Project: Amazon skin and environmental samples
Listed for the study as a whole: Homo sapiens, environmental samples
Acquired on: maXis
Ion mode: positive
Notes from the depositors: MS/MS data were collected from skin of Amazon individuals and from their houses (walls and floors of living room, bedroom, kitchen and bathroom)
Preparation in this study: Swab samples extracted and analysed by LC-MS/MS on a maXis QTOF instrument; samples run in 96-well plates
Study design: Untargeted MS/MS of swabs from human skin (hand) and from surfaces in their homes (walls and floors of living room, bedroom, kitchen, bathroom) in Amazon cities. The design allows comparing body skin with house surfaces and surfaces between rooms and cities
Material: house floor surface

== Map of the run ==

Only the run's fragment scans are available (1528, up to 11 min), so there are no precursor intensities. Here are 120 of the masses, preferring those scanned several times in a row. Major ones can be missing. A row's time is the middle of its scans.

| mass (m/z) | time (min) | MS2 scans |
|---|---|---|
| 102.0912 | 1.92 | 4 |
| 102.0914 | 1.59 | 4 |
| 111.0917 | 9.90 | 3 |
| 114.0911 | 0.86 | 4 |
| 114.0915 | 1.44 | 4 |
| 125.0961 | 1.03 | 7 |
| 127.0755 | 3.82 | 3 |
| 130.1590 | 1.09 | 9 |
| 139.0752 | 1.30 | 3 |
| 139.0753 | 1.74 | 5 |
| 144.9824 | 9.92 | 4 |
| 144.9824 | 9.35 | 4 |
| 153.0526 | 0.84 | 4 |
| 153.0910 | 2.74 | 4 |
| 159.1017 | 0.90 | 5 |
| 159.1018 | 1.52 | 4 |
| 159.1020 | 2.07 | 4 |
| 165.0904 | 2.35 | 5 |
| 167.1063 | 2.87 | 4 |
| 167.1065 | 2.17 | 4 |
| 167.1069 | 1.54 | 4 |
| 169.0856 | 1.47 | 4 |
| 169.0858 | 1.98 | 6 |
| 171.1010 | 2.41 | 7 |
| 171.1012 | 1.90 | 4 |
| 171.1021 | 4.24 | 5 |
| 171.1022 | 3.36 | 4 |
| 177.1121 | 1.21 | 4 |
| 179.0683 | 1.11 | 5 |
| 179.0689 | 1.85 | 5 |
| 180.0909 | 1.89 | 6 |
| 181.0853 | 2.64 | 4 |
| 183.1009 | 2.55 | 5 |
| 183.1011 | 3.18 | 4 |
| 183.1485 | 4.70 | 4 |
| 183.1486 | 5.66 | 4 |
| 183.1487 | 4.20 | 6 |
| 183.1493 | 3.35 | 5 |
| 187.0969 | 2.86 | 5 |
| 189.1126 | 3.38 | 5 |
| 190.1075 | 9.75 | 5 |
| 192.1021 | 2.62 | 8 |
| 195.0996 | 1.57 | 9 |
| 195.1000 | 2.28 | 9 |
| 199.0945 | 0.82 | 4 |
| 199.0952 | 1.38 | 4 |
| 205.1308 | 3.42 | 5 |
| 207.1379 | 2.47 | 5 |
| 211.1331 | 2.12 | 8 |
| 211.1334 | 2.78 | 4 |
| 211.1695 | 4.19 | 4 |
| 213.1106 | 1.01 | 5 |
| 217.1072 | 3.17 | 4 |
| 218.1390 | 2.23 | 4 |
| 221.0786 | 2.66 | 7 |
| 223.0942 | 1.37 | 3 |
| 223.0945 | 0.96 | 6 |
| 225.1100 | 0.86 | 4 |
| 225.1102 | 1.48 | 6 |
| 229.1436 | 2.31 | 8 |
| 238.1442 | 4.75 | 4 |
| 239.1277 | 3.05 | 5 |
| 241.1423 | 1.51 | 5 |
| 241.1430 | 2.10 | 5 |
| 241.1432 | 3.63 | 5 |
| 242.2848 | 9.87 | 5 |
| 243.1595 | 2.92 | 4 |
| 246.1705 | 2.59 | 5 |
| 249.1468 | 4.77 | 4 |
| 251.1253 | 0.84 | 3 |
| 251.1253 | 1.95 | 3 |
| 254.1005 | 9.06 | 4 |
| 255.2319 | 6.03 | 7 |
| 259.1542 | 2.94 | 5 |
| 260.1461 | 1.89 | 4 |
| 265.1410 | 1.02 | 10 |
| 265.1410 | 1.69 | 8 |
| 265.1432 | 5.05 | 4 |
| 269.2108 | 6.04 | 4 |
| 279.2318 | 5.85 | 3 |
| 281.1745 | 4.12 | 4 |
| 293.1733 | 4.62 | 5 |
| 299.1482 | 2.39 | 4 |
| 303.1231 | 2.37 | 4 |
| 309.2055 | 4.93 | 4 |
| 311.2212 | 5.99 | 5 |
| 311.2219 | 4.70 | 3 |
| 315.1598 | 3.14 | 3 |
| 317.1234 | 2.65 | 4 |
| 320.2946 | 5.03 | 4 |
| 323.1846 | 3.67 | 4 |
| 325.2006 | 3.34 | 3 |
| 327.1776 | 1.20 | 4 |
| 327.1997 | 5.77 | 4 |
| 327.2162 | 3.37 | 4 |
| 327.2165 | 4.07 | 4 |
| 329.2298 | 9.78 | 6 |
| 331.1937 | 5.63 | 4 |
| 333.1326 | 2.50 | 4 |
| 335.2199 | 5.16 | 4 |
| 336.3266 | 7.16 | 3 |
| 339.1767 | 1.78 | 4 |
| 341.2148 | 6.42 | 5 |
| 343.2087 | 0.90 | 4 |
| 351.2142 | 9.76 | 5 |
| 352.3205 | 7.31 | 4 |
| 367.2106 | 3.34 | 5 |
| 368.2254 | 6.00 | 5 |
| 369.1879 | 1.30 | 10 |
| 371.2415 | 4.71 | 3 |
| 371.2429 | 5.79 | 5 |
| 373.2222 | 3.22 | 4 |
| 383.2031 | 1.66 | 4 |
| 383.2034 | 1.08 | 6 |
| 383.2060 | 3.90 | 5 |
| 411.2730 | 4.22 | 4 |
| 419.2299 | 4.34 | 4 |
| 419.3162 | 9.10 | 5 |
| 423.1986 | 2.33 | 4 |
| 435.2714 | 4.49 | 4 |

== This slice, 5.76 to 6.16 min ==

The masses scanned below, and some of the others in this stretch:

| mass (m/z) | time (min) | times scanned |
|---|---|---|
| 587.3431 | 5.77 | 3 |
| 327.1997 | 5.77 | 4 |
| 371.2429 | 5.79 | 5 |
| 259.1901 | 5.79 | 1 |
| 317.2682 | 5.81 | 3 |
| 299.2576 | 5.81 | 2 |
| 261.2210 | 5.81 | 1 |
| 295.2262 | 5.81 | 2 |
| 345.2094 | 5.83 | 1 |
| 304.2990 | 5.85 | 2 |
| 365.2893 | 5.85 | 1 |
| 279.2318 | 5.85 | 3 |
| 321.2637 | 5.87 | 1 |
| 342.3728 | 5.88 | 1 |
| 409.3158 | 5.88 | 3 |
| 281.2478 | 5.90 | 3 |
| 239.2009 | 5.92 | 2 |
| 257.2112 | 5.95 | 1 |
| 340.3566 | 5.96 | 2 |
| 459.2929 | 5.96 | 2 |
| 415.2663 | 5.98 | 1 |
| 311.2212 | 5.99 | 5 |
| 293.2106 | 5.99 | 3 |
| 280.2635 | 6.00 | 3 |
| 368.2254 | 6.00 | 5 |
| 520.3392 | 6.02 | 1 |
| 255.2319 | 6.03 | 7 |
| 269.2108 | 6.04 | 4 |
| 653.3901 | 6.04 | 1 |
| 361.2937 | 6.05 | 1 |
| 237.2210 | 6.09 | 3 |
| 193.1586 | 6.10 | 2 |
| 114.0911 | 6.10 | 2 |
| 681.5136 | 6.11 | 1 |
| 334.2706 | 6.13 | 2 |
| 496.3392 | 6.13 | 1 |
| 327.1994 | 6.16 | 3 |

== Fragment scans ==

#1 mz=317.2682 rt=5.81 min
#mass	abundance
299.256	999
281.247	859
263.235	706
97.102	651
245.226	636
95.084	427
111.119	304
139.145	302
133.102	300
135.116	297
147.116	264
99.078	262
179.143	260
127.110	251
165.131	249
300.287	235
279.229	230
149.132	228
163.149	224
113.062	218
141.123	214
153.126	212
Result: Ion formula C18H37O4+; adduct and structure open.

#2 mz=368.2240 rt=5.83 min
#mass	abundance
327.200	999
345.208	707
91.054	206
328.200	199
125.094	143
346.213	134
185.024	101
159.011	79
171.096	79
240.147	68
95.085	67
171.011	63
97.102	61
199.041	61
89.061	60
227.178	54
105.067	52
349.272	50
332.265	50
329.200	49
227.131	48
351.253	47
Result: Small ions: 97.102 C7H13+, 95.085 C7H11+, 91.054 C7H7+, 89.061 C4H9O2+.

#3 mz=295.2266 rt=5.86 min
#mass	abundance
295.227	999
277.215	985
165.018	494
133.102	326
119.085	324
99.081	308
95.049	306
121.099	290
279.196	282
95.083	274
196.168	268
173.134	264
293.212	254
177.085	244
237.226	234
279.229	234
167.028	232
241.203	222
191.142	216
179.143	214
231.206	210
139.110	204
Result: Ion formula C18H31O3+; adduct and structure open.

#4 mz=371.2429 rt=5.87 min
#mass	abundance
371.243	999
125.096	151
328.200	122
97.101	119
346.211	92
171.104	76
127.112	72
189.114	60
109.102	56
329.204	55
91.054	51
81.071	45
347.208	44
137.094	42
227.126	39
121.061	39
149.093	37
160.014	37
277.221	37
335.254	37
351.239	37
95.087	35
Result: Best ion formula, uncertain: C20H35O6+. A better scan would help confirm this.

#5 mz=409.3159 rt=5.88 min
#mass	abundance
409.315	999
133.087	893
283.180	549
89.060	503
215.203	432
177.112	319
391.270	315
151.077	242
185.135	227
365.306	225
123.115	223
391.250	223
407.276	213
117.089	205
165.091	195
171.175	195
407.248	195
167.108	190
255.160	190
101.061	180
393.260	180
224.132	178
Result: Best ion formula, uncertain: C21H45O7+. Much of the strong signal is not assigned to this ion.

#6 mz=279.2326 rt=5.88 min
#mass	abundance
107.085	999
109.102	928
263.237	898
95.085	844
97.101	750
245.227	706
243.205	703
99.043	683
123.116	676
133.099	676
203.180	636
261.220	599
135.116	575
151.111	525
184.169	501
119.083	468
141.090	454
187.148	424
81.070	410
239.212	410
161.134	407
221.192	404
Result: Small ions: 135.116 C10H15+, 109.102 C8H13+, 107.085 C8H11+, 97.101 C7H13+, 95.085 C7H11+, 81.070 C6H9+.

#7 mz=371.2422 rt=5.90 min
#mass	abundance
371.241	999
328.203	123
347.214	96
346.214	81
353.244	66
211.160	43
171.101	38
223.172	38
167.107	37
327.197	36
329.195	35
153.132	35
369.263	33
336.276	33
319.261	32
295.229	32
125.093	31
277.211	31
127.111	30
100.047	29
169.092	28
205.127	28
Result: Best ion formula, uncertain: C20H35O6+. A better scan would help confirm this.

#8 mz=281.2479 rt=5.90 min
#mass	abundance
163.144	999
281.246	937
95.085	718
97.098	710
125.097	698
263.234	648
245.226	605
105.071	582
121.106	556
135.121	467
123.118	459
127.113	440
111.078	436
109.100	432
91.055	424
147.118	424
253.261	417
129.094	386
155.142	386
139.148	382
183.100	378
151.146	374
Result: Ion formula C18H33O2+; adduct and structure open. A better scan would help confirm this. Much of the strong signal is not assigned to this ion.

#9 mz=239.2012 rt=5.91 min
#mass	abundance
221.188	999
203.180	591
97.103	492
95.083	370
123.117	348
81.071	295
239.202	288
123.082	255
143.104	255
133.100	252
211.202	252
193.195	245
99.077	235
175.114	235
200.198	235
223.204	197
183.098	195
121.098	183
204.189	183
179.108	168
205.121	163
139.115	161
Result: Ion formula C15H27O2+; adduct and structure open. Much of the strong signal is not assigned to this ion.

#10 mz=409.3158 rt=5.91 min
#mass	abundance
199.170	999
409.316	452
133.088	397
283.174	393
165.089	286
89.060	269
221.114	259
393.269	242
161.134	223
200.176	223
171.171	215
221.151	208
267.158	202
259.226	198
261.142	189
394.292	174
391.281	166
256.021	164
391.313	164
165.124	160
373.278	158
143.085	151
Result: Small ions: 143.085 C11H11+, 89.060 C4H9O2+.

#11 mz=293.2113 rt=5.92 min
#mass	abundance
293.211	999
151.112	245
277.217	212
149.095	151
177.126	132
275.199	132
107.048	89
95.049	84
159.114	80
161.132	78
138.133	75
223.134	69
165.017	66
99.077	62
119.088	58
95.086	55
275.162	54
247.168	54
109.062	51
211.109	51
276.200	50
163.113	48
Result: Ion formula C18H29O3+; adduct and structure open.

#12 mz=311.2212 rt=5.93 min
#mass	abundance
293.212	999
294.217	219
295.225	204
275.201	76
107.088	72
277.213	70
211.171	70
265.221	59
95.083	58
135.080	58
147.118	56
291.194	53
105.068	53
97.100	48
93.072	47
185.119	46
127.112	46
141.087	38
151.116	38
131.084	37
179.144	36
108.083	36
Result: Ion formula C18H31O4+; adduct and structure open. A better scan would help confirm this.
Annotated peaks: 127.112 C8H15O+; 135.080 C9H11O+; 275.201 C18H27O2+ (loss of 2 H2O); 293.212 C18H29O3+ (loss of H2O)

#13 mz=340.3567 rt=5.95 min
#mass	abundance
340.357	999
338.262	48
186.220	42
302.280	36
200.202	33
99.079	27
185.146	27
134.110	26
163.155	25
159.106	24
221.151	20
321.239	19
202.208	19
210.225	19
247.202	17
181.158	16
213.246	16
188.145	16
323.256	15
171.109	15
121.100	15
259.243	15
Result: Best ion formula, uncertain: C22H46NO+. A better scan would help confirm this.

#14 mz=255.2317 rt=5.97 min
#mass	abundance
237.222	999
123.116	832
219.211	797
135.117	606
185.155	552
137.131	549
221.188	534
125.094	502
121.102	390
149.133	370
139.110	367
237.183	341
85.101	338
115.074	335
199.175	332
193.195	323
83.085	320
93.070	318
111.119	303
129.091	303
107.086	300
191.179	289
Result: Losses from the precursor: H2O to 237.222, 2 H2O to 219.211. Formula candidates: C16H31O2+, score 0.93. Under C16H31O2+: fragment formulas: 237.222 C16H29O+, 219.211 C16H27+, 193.195 C14H25+, 191.179 C14H23+, 185.155 C11H21O2+, 135.117 C10H15+, 129.091 C7H13O2+, 123.116 C9H15+, 121.102 C9H13+, 115.074 C6H11O2+, 107.086 C8H11+, 93.070 C7H9+, 85.101 C6H13+, 83.085 C6H11+.

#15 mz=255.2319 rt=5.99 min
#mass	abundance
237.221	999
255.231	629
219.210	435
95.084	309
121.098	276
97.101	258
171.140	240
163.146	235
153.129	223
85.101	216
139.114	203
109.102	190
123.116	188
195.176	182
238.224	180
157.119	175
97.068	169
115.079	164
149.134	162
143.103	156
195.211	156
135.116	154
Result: Ion formula C16H31O2+; adduct and structure open.

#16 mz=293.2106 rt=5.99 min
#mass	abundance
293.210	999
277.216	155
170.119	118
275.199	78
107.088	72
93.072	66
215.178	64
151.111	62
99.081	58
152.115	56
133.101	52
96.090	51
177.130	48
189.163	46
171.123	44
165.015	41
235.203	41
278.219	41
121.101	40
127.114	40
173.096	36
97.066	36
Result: Best ion formula, uncertain: C18H29O3+.

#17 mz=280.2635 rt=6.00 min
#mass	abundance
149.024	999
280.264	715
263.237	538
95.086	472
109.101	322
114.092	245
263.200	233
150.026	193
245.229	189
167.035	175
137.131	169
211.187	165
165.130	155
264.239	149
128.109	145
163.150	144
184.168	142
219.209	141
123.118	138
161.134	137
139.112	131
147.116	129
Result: Best ion formula, uncertain: C18H34NO+.

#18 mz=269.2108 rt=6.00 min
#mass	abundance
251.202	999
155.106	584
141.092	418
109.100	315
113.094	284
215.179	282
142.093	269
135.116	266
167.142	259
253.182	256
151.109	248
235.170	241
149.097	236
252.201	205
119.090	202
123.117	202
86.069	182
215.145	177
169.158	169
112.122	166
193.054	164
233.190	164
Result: Ion formula C16H29O3+; adduct and structure open.

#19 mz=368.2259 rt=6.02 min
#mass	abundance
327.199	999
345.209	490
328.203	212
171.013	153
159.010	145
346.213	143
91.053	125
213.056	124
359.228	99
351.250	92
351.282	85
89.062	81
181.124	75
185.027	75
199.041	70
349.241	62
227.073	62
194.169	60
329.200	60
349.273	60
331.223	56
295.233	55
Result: Small ions: 91.053 C7H7+.

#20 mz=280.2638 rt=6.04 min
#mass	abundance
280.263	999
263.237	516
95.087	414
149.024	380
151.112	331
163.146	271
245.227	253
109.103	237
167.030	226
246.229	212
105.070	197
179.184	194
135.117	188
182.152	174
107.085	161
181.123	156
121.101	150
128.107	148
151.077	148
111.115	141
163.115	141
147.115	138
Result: A weak lead: FA 18:2 amide, C18H33NO, [M+H]+. Much of the strong signal is not assigned to this ion.

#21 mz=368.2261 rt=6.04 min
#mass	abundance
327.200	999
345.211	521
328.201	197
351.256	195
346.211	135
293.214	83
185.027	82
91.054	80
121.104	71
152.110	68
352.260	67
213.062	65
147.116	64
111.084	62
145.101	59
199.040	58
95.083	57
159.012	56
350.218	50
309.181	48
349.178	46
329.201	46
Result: Small ions: 147.116 C11H15+, 145.101 C11H13+, 91.054 C7H7+.

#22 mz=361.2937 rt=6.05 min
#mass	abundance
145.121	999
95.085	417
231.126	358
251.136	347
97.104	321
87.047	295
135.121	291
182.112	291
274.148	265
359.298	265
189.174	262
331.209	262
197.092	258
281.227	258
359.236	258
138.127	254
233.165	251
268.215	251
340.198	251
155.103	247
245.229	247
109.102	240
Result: Small ions: 138.127 C9H16N+, 95.085 C7H11+.

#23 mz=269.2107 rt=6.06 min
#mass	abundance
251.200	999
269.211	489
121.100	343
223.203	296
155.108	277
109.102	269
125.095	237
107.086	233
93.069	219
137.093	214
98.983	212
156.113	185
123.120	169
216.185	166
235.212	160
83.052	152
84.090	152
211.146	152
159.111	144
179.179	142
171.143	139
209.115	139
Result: Ion formula C16H29O3+; adduct and structure open.

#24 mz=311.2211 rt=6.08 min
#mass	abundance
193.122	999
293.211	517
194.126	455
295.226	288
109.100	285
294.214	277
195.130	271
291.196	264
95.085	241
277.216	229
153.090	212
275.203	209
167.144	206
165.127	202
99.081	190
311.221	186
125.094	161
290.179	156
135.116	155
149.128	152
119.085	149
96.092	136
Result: Best ion formula, uncertain: C18H31O4+.

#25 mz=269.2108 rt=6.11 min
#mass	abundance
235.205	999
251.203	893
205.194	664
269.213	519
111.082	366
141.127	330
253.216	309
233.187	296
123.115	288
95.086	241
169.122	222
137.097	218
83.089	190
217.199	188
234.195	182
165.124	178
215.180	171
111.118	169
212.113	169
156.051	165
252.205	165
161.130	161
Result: Ion formula C16H29O3+; adduct and structure open.

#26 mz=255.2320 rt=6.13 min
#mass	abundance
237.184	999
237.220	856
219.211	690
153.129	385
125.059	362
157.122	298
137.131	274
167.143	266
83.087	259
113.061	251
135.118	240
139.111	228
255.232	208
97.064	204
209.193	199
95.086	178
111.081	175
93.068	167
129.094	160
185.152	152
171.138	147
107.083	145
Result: Ion formula C16H31O2+; adduct and structure open.

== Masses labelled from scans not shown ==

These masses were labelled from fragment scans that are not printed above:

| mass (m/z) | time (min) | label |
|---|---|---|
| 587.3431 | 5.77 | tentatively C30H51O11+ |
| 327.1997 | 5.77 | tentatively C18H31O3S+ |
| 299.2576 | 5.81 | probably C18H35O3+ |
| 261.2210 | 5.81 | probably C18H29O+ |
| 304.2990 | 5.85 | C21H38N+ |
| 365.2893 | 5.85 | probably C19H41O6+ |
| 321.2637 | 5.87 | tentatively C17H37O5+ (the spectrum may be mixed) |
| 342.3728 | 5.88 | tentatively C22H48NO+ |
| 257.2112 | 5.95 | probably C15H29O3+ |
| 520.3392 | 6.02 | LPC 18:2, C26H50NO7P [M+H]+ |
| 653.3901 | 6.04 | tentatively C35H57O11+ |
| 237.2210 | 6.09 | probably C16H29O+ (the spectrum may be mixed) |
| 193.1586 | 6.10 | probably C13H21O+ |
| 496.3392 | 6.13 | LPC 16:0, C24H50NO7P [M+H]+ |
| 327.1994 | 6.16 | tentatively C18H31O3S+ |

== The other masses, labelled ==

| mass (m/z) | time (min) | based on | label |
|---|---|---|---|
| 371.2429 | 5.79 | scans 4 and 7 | tentatively C20H35O6+ |
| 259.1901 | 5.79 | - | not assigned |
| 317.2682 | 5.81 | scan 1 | probably C18H37O4+ |
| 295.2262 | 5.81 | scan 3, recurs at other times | probably C18H31O3+ (perhaps background, or a peak's tail) |
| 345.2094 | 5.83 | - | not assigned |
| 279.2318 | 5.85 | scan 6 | not assigned |
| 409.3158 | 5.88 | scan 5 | tentatively C21H45O7+ (the spectrum may be mixed) |
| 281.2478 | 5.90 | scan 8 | probably C18H33O2+ (the spectrum may be mixed) |
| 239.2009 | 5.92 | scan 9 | probably C15H27O2+ (the spectrum may be mixed) |
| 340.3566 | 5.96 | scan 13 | tentatively C22H46NO+ |
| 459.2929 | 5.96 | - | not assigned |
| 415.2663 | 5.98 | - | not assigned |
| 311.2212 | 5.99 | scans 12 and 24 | probably C18H31O4+ |
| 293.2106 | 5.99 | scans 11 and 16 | probably C18H29O3+ |
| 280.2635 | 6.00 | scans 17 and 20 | tentatively FA 18:2 amide, C18H33NO [M+H]+ (the spectrum may be mixed) |
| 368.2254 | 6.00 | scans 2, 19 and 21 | not assigned |
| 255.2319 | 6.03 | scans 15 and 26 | probably C16H31O2+ |
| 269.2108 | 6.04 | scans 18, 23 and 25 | probably C16H29O3+ |
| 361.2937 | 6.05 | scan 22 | not assigned |
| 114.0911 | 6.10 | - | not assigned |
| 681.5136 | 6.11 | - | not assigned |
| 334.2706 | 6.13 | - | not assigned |